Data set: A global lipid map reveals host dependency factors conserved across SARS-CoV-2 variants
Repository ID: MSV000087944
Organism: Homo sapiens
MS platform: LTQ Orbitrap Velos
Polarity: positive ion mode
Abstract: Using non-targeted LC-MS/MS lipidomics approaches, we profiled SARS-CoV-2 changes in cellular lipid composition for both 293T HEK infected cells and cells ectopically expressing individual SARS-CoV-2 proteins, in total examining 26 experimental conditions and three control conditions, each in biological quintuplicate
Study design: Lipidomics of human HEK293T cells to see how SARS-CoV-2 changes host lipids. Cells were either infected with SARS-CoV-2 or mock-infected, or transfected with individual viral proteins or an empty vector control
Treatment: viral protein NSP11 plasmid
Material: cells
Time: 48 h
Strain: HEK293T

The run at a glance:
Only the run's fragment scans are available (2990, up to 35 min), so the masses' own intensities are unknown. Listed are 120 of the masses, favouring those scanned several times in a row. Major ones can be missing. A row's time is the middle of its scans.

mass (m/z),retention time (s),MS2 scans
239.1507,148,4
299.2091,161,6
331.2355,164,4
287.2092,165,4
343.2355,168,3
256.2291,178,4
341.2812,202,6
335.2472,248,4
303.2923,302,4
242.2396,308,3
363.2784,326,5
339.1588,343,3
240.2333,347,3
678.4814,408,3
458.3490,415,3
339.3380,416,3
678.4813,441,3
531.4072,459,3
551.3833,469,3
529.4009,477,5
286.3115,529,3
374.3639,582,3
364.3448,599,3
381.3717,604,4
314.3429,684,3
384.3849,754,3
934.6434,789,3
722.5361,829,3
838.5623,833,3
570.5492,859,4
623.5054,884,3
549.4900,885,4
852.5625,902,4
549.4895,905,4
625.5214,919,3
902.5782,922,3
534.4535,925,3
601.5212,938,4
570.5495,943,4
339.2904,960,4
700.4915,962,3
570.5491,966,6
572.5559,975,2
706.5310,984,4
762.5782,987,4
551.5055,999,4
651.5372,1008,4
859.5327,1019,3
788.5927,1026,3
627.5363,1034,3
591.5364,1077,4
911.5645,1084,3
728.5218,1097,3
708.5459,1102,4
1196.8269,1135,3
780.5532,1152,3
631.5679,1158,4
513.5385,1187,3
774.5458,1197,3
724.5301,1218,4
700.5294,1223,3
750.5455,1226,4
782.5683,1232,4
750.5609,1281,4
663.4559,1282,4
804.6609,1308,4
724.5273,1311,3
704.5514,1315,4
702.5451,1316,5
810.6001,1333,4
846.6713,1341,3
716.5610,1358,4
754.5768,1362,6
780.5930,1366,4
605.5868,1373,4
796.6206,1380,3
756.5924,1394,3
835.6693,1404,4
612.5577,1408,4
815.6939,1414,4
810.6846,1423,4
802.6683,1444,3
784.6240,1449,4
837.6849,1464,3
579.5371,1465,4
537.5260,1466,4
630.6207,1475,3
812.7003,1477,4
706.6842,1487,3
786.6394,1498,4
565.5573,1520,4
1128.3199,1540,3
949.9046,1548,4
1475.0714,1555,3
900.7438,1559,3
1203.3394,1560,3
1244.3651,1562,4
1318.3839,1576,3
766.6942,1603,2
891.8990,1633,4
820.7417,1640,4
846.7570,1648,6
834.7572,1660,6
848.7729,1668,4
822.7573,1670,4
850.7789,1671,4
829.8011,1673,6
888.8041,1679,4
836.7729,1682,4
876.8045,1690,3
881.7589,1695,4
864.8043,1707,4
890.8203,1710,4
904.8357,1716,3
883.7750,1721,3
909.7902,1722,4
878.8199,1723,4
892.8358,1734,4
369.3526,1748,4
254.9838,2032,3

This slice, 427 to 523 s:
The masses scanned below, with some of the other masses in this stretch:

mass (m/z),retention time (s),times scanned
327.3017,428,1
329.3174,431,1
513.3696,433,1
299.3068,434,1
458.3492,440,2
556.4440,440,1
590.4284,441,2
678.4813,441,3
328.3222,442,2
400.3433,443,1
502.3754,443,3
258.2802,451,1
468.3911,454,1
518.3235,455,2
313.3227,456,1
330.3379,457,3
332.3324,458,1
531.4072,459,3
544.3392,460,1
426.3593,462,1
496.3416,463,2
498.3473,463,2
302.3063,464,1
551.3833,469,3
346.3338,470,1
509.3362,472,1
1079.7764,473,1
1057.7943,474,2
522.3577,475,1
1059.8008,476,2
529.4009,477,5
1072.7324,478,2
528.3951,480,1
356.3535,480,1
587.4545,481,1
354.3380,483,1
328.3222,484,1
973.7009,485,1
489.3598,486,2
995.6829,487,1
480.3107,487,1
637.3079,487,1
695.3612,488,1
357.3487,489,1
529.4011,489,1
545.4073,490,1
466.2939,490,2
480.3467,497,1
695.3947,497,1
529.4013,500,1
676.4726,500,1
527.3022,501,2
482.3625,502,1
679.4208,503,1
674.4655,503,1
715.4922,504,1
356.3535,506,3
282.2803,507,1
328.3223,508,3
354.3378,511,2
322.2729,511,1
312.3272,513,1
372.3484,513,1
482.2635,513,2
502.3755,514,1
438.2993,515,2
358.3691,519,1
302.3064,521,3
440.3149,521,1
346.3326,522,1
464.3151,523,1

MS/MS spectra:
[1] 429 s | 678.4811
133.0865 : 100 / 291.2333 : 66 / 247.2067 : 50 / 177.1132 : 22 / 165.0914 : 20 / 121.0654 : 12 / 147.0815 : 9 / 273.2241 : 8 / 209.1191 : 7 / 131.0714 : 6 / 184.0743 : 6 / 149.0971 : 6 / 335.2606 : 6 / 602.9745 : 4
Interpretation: Tentatively CCCCCCCCCc1ccc(OCCOCCOCCOCCOCCOCCOCCOCCOCCOCCO)cc1 or a related isomer (C35H64O11, [M+NH4]+). Estimated probability 0.52. Likely class: Phenol ethers.
Candidates for C35H64O11 [M+NH4]+, with the chance of each: CCCCCCCCCc1ccc(OCCOCCOCCOCCOCCOCCOCCOCCOCCOCCO)cc1 (0.34) | CC(C)CC(C)CC(C)c1ccc(OCCOCCOCCOCCOCCOCCOCCOCCOCCOCCO)cc1 (0.06) | CCC(C)CCC(CC)c1ccc(OCCOCCOCCOCCOCCOCCOCCOCCOCCOCCO)cc1 (0.06) | CCCCCCC(C)(C)c1ccc(OCCOCCOCCOCCOCCOCCOCCOCCOCCOCCO)cc1 (0.04) | CC(C)CCCCCCc1ccc(OCCOCCOCCOCCOCCOCCOCCOCCOCCOCCO)cc1 (0.03) | none of these (0.47)
Assigned peaks: 121.0654 C8H9O+ | 131.0714 C6H11O3+ | 133.0865 C6H13O3+ | 147.0815 C10H11O+ | 149.0971 C10H13O+ | 165.0914 C10H13O2+ | 177.1132 C8H17O4+ | 247.2067 C17H27O+ | 291.2333 C19H31O2+

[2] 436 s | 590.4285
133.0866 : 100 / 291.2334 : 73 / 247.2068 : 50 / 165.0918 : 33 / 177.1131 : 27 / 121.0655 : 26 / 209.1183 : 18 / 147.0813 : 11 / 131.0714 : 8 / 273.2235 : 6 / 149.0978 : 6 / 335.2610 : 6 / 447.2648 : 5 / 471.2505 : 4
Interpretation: Tentatively CCCCCCCCCc1ccc(OCCOCCOCCOCCOCCOCCOCCOCCO)cc1 or a related isomer (C31H56O9, [M+NH4]+). Estimated probability 0.52.
Candidates for C31H56O9 [M+NH4]+, with the chance of each: CCCCCCCCCc1ccc(OCCOCCOCCOCCOCCOCCOCCOCCO)cc1 (0.29) | CCC(C)CCC(CC)c1ccc(OCCOCCOCCOCCOCCOCCOCCOCCO)cc1 (0.04) | CCCCCCC(C)(C)c1ccc(OCCOCCOCCOCCOCCOCCOCCOCCO)cc1 (0.04) | CCCCC(CCCC)c1ccc(OCCOCCOCCOCCOCCOCCOCCOCCO)cc1 (0.03) | none of these (0.60)
Assigned peaks: 121.0655 C8H9O+ | 131.0714 C6H11O3+ | 147.0813 C10H11O+ | 165.0918 C10H13O2+ | 209.1183 C12H17O3+ | 247.2068 C17H27O+ | 291.2334 C19H31O2+

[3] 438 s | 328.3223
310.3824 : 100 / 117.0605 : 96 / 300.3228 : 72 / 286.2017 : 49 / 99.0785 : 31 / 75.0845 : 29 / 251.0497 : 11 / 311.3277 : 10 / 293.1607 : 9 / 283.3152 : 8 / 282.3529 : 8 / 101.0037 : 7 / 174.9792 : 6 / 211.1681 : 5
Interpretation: Best ion formula, uncertain: C20H42NO2+. Much of the strong signal is not assigned to this ion.

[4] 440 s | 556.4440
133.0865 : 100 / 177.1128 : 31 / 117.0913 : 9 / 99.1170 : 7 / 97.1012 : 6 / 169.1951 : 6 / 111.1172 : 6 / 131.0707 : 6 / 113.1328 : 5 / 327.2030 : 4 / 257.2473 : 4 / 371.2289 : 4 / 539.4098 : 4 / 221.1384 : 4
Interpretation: Tentatively Octaethylene glycol monododecyl ether, CCCCCCCCCCCCOCCOCCOCCOCCOCCOCCOCCOCCO or a related isomer (C28H58O9, [M+NH4]+). Estimated probability 0.70. Likely class: Organooxygen compounds.
Assigned peaks: 97.1012 C7H13+ | 99.1170 C7H15+ | 111.1172 C8H15+ | 113.1328 C8H17+ | 117.0913 C6H13O2+ | 131.0707 C6H11O3+ | 133.0865 C6H13O3+ | 169.1951 C12H25+ | 177.1128 C8H17O4+

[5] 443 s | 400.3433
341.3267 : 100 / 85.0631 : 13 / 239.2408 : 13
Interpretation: Best ion formula, uncertain: C23H46NO4+. This scan alone may not settle the call.

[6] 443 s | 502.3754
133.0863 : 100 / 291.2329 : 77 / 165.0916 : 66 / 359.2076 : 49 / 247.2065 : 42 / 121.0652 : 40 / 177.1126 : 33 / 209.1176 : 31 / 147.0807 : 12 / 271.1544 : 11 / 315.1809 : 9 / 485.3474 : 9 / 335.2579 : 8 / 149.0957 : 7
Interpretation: Tentatively CCCCCCCCCc1ccc(OCCOCCOCCOCCOCCOCCO)cc1 or a related isomer (C27H48O7, [M+NH4]+). Estimated probability 0.52. Likely class: Benzene and substituted derivatives.
Candidates for C27H48O7 [M+NH4]+, with the chance of each: CCCCCCCCCc1ccc(OCCOCCOCCOCCOCCOCCO)cc1 (0.37) | CCCCCCC(C)(C)c1ccc(OCCOCCOCCOCCOCCOCCO)cc1 (0.29) | CCC(C)CCC(CC)c1ccc(OCCOCCOCCOCCOCCOCCO)cc1 (0.04) | none of these (0.30)
Assigned peaks: 121.0652 C8H9O+ | 147.0807 C10H11O+ | 149.0957 C10H13O+ | 165.0916 C10H13O2+ | 209.1176 C12H17O3+ | 247.2065 C17H27O+ | 271.1544 C14H23O5+ | 315.1809 C16H27O6+ | 359.2076 C18H31O7+ | 485.3474 C27H49O7+

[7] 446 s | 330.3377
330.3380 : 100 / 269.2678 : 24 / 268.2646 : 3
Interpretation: Ion formula C20H44NO2+; adduct and structure open. This scan alone may not settle the call.

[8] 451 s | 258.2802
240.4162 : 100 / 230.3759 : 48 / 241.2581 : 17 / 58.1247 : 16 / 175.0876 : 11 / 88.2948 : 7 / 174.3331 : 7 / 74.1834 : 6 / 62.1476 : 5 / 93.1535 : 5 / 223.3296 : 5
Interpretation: Best ion formula, uncertain: C16H36NO+. Much of the strong signal is not assigned to this ion.

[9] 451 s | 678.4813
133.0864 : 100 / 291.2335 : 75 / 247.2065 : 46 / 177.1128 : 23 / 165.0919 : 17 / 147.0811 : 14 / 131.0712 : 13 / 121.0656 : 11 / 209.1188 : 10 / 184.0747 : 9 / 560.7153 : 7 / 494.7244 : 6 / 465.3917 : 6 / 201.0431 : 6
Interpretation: Tentatively CCCCCCCCCc1ccc(OCCOCCOCCOCCOCCOCCOCCOCCOCCOCCO)cc1 or a related isomer (C35H64O11, [M+NH4]+). Estimated probability 0.52. Likely class: Phenol ethers.
Candidates for C35H64O11 [M+NH4]+, with the chance of each: CCCCCCCCCc1ccc(OCCOCCOCCOCCOCCOCCOCCOCCOCCOCCO)cc1 (0.34) | CC(C)CC(C)CC(C)c1ccc(OCCOCCOCCOCCOCCOCCOCCOCCOCCOCCO)cc1 (0.06) | CCC(C)CCC(CC)c1ccc(OCCOCCOCCOCCOCCOCCOCCOCCOCCOCCO)cc1 (0.06) | CCCCCCC(C)(C)c1ccc(OCCOCCOCCOCCOCCOCCOCCOCCOCCOCCO)cc1 (0.04) | CC(C)CCCCCCc1ccc(OCCOCCOCCOCCOCCOCCOCCOCCOCCOCCO)cc1 (0.03) | none of these (0.47)
Assigned peaks: 121.0656 C8H9O+ | 131.0712 C6H11O3+ | 133.0864 C6H13O3+ | 147.0811 C10H11O+ | 165.0919 C10H13O2+ | 177.1128 C8H17O4+ | 209.1188 C12H17O3+ | 247.2065 C17H27O+ | 291.2335 C19H31O2+

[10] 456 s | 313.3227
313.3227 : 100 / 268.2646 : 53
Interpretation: Ion C19H41N2O+, likely [M+H]+ of C19H40N2O; structure open. Estimated probability 0.89.
Candidates for C19H40N2O [M+H]+, with the chance of each: N-[3-(dimethylamino)propyl]tetradecanamide, CCCCCCCCCCCCCC(=O)NCCCN(C)C (0.43) | N-[2-(dimethylamino)ethyl]pentadecanamide, CCCCCCCCCCCCCCC(=O)NCCN(C)C (0.18) | N-[2-(dimethylamino)ethyl]-N-methyltetradecanamide, CCCCCCCCCCCCCC(=O)N(C)CCN(C)C (0.08) | N-[3-(dimethylamino)propyl]-2-hexyloctanamide, CCCCCCC(CCCCCC)C(=O)NCCCN(C)C (0.06) | none of these (0.25)
Assigned peaks: 268.2646 C17H34NO+ | 313.3227 C19H41N2O+ precursor

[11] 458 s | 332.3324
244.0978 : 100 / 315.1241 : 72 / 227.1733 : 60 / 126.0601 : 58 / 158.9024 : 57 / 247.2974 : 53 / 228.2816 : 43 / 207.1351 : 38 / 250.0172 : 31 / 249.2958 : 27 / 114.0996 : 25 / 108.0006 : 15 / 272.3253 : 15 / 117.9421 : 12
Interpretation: Best ion formula, uncertain: C23H42N+. This scan alone may not settle the call. Much of the strong signal is not assigned to this ion.

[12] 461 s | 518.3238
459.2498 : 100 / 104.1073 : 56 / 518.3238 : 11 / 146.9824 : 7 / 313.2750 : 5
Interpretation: Likely the lipid LPC 16:0 (C24H50NO7P, [M+Na]+). Estimated probability 0.73.
Assigned peaks: 104.1073 C5H14NO+ | 146.9824 C2H5NaO4P+ | 313.2750 C19H37O3+ | 459.2498 C21H41NaO7P+ | 518.3238 C24H50NNaO7P+ precursor

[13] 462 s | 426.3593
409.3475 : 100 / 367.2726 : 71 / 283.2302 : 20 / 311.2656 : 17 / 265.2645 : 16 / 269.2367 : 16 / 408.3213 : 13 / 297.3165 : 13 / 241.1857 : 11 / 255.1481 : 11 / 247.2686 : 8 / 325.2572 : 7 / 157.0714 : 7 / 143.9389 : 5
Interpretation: Best ion formula, uncertain: C25H48NO4+. This scan alone may not settle the call. Much of the strong signal is not assigned to this ion.

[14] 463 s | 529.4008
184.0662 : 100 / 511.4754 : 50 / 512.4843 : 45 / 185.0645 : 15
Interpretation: Best ion formula, uncertain: C32H53N2O4+. This scan alone may not settle the call. Much of the strong signal is not assigned to this ion.

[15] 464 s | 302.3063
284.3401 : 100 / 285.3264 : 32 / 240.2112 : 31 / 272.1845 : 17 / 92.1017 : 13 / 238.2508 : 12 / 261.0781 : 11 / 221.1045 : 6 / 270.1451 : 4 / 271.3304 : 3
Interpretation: Best ion formula, uncertain: C18H40NO2+. Much of the strong signal is not assigned to this ion.

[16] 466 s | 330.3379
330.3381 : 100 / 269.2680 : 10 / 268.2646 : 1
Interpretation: Ion formula C20H44NO2+; adduct and structure open. This scan alone may not settle the call.

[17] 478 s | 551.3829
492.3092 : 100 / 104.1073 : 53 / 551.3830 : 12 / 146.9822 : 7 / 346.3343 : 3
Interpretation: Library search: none. Formula: undetermined. Precursor loses C3H9N to 492.3092. By mass alone: 104.1073 C5H14NO+.

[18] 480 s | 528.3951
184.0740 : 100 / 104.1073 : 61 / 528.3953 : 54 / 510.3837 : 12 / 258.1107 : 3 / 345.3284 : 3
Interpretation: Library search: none. Formula: undetermined. Precursor loses H2O to 510.3837. By mass alone: 104.1073 C5H14NO+.

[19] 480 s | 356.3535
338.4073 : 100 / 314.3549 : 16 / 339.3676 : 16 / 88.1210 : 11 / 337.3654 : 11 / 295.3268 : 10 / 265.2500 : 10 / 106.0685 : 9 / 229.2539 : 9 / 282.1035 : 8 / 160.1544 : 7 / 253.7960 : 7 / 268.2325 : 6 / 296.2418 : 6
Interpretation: Best ion formula, uncertain: C22H46NO2+. Much of the strong signal is not assigned to this ion.

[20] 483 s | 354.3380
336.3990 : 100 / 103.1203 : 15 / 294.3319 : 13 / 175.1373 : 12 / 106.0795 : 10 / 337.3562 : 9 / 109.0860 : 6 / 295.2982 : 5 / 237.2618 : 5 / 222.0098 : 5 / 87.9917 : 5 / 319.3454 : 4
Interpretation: Best ion formula, uncertain: C22H44NO2+. This scan alone may not settle the call. Much of the strong signal is not assigned to this ion.

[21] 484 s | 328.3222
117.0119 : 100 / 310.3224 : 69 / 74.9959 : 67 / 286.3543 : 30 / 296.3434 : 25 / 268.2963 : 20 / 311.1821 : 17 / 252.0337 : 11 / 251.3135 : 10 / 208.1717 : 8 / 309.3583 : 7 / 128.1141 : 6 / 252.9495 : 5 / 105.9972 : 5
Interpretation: Best ion formula, uncertain: C20H42NO2+. Much of the strong signal is not assigned to this ion.

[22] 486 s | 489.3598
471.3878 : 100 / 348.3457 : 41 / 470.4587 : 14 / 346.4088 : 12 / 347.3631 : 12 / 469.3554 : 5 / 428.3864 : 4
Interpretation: Ion formula C30H49O5+; adduct and structure open. This scan alone may not settle the call. Much of the strong signal is not assigned to this ion.

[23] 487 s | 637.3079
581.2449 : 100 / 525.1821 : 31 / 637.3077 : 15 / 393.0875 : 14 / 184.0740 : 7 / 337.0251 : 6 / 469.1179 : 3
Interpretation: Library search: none. Candidate ion formulas, none certain: C28H46N4NaO11+, score 0.33. Precursor loses C4H8 to 581.2449.

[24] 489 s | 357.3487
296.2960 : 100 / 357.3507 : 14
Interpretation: Tentatively 3-(hexadecanoylamino)-N,N-dimethylpropan-1-amine oxide, CCCCCCCCCCCCCCCC(=O)NCCC[N+](C)(C)[O-] or a related isomer (C21H44N2O2, [M+H]+). Estimated probability 0.50.
Assigned peaks: 296.2960 C19H38NO+ | 357.3507 C21H45N2O2+ precursor

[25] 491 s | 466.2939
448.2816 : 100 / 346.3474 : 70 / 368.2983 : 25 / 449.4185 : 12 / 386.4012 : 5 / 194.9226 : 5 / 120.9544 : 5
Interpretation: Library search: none. Candidate ion formulas, none certain: C25H44N3OS2+, score 0.09.

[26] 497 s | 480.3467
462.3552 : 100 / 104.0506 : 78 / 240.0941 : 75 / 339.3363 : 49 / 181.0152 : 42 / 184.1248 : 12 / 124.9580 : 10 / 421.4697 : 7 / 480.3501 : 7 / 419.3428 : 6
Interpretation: Ion formula C24H51NO6P+; adduct and structure open. This scan alone may not settle the call.

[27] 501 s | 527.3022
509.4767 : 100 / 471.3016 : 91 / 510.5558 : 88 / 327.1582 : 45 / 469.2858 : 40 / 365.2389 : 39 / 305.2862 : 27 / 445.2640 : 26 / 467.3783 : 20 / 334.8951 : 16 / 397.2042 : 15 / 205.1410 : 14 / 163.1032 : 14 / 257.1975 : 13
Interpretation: Best ion formula, uncertain: C31H43O7+. This scan alone may not settle the call. Much of the strong signal is not assigned to this ion.

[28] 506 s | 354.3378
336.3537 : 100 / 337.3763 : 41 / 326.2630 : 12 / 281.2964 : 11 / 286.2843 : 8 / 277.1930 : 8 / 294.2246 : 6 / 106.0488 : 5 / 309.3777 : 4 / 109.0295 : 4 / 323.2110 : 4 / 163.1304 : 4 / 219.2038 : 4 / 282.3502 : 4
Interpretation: Best ion formula, uncertain: C22H44NO2+. Much of the strong signal is not assigned to this ion.

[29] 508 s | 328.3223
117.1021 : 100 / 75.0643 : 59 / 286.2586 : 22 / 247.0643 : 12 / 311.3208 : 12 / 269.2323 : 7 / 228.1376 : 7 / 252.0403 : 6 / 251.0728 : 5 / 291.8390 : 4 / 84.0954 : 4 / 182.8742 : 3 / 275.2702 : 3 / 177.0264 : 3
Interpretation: Best ion formula, uncertain: C20H42NO2+. Much of the strong signal is not assigned to this ion.

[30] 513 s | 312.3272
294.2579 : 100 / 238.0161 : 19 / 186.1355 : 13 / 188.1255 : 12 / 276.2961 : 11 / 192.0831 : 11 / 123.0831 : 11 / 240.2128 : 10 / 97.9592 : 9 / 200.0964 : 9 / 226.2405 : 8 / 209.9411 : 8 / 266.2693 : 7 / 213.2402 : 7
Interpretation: Ion formula C20H42NO+; adduct and structure open. This scan alone may not settle the call. Much of the strong signal is not assigned to this ion.

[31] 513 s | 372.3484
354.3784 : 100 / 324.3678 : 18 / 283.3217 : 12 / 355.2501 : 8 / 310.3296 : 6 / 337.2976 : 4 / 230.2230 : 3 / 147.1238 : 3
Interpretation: Best ion formula, uncertain: C22H46NO3+. Much of the strong signal is not assigned to this ion.

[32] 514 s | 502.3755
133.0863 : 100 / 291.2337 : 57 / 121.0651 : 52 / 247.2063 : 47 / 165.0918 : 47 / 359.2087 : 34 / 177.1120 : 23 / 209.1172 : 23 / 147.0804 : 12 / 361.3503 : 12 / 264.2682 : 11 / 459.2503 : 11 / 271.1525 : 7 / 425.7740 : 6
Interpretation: Tentatively CCCCCCCCCc1ccc(OCCOCCOCCOCCOCCOCCO)cc1 or a related isomer (C27H48O7, [M+NH4]+). Estimated probability 0.51. Likely class: Benzene and substituted derivatives.
Candidates for C27H48O7 [M+NH4]+, with the chance of each: CCCCCCCCCc1ccc(OCCOCCOCCOCCOCCOCCO)cc1 (0.37) | CCCCCCC(C)(C)c1ccc(OCCOCCOCCOCCOCCOCCO)cc1 (0.29) | CCC(C)CCC(CC)c1ccc(OCCOCCOCCOCCOCCOCCO)cc1 (0.04) | none of these (0.30)
Assigned peaks: 121.0651 C8H9O+ | 147.0804 C10H11O+ | 165.0918 C10H13O2+ | 209.1172 C12H17O3+ | 247.2063 C17H27O+ | 359.2087 C18H31O7+

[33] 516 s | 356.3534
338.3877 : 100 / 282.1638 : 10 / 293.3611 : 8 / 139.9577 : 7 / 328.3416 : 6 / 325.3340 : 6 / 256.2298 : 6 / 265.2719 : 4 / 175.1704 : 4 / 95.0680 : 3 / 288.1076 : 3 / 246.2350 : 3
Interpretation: Best ion formula, uncertain: C22H46NO2+. Much of the strong signal is not assigned to this ion.

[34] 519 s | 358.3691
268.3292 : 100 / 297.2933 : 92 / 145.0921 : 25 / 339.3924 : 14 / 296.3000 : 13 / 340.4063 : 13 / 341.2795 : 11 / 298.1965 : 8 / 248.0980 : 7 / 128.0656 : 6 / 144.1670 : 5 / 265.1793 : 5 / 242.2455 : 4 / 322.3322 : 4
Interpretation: Best ion formula, uncertain: C22H48NO2+. Much of the strong signal is not assigned to this ion.

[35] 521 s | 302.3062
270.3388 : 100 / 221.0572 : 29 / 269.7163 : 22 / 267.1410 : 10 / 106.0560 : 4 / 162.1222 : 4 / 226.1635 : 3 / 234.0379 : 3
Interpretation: Ion formula C18H40NO2+; adduct and structure open. Much of the strong signal is not assigned to this ion.

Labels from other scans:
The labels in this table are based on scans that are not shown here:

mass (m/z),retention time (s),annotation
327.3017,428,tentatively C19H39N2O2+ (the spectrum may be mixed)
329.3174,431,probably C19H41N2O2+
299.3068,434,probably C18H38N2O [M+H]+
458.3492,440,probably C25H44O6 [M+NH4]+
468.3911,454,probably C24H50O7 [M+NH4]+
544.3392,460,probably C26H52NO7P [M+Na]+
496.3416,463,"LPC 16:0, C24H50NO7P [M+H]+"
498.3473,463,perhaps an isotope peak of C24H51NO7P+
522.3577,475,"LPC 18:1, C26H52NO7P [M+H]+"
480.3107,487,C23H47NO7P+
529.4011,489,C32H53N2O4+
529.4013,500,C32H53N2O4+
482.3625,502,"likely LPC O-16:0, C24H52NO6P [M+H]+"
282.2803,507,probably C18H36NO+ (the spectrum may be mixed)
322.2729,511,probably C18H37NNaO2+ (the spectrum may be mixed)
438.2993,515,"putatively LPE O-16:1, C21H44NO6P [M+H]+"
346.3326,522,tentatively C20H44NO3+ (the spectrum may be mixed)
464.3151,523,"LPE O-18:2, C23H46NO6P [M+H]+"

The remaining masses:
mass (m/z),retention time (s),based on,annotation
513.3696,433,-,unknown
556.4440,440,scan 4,"tentatively Octaethylene glycol monododecyl ether or an isomer, C28H58O9 [M+NH4]+, usually a lab contaminant"
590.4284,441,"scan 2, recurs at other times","tentatively CCCCCCCCCc1ccc(OCCOCCOCCOCCOCCOCCOCCOCCO)cc1 or an isomer, C31H56O9 [M+NH4]+, usually a lab contaminant (perhaps background, or a peak's tail)"
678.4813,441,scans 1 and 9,"tentatively CCCCCCCCCc1ccc(OCCOCCOCCOCCOCCOCCOCCOCCOCCOCCO)cc1 or an isomer, C35H64O11 [M+NH4]+, usually a lab contaminant"
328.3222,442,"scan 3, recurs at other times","tentatively C20H42NO2+ (the spectrum may be mixed) (perhaps background, or a peak's tail)"
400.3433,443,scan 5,tentatively C23H46NO4+
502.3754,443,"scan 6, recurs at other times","tentatively CCCCCCCCCc1ccc(OCCOCCOCCOCCOCCOCCO)cc1 or an isomer, C27H48O7 [M+NH4]+, usually a lab contaminant (perhaps background, or a peak's tail)"
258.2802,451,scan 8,tentatively C16H36NO+ (the spectrum may be mixed)
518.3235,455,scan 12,"likely LPC 16:0, C24H50NO7P [M+Na]+"
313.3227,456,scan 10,probably C19H40N2O [M+H]+
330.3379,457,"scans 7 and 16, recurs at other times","probably C20H44NO2+ (perhaps background, or a peak's tail)"
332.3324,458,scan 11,tentatively C23H42N+ (the spectrum may be mixed)
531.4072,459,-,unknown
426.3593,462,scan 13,tentatively C25H48NO4+ (the spectrum may be mixed)
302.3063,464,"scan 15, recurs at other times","tentatively C18H40NO2+ (the spectrum may be mixed) (perhaps background, or a peak's tail)"
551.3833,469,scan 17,unknown
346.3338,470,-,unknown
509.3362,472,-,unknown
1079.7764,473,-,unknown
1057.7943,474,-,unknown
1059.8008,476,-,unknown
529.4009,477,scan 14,tentatively C32H53N2O4+ (the spectrum may be mixed)
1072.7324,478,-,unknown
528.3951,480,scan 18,unknown
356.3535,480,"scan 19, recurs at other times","tentatively C22H46NO2+ (the spectrum may be mixed) (perhaps background, or a peak's tail)"
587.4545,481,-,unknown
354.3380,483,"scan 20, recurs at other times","tentatively C22H44NO2+ (the spectrum may be mixed) (perhaps background, or a peak's tail)"
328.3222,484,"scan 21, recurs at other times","tentatively C20H42NO2+ (the spectrum may be mixed) (perhaps background, or a peak's tail)"
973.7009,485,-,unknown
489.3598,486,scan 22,probably C30H49O5+ (the spectrum may be mixed)
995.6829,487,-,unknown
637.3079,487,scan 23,unknown
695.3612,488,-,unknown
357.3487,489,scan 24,"tentatively 3-(hexadecanoylamino)-N,N-dimethylpropan-1-amine oxide or an isomer, C21H44N2O2 [M+H]+, usually a lab contaminant"
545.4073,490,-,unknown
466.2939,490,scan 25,unknown
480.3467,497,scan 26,probably C24H51NO6P+
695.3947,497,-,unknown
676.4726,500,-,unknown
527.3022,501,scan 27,tentatively C31H43O7+ (the spectrum may be mixed)
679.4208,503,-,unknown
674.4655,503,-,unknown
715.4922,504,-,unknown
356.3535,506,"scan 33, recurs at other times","tentatively C22H46NO2+ (the spectrum may be mixed) (perhaps background, or a peak's tail)"
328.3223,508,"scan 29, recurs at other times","tentatively C20H42NO2+ (the spectrum may be mixed) (perhaps background, or a peak's tail)"
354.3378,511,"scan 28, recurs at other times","tentatively C22H44NO2+ (the spectrum may be mixed) (perhaps background, or a peak's tail)"
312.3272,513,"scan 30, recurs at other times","probably C20H42NO+ (the spectrum may be mixed) (perhaps background, or a peak's tail)"
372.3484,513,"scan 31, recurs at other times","tentatively C22H46NO3+ (the spectrum may be mixed) (perhaps background, or a peak's tail)"
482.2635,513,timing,probably [M+2Na-H]+ of the molecule that gives 438.2993 (putatively LPE O-16:1)
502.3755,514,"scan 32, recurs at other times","tentatively CCCCCCCCCc1ccc(OCCOCCOCCOCCOCCOCCO)cc1 or an isomer, C27H48O7 [M+NH4]+, usually a lab contaminant (perhaps background, or a peak's tail)"
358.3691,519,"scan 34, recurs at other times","tentatively C22H48NO2+ (the spectrum may be mixed) (perhaps background, or a peak's tail)"
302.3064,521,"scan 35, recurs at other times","probably C18H40NO2+ (the spectrum may be mixed) (perhaps background, or a peak's tail)"
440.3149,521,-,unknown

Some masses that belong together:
- At 515 s, 2 masses probably come from one molecule, putatively LPE O-16:1 (C21H44NO6P): 438.2993 [M+H]+ and 482.2635 [M+2Na-H]+.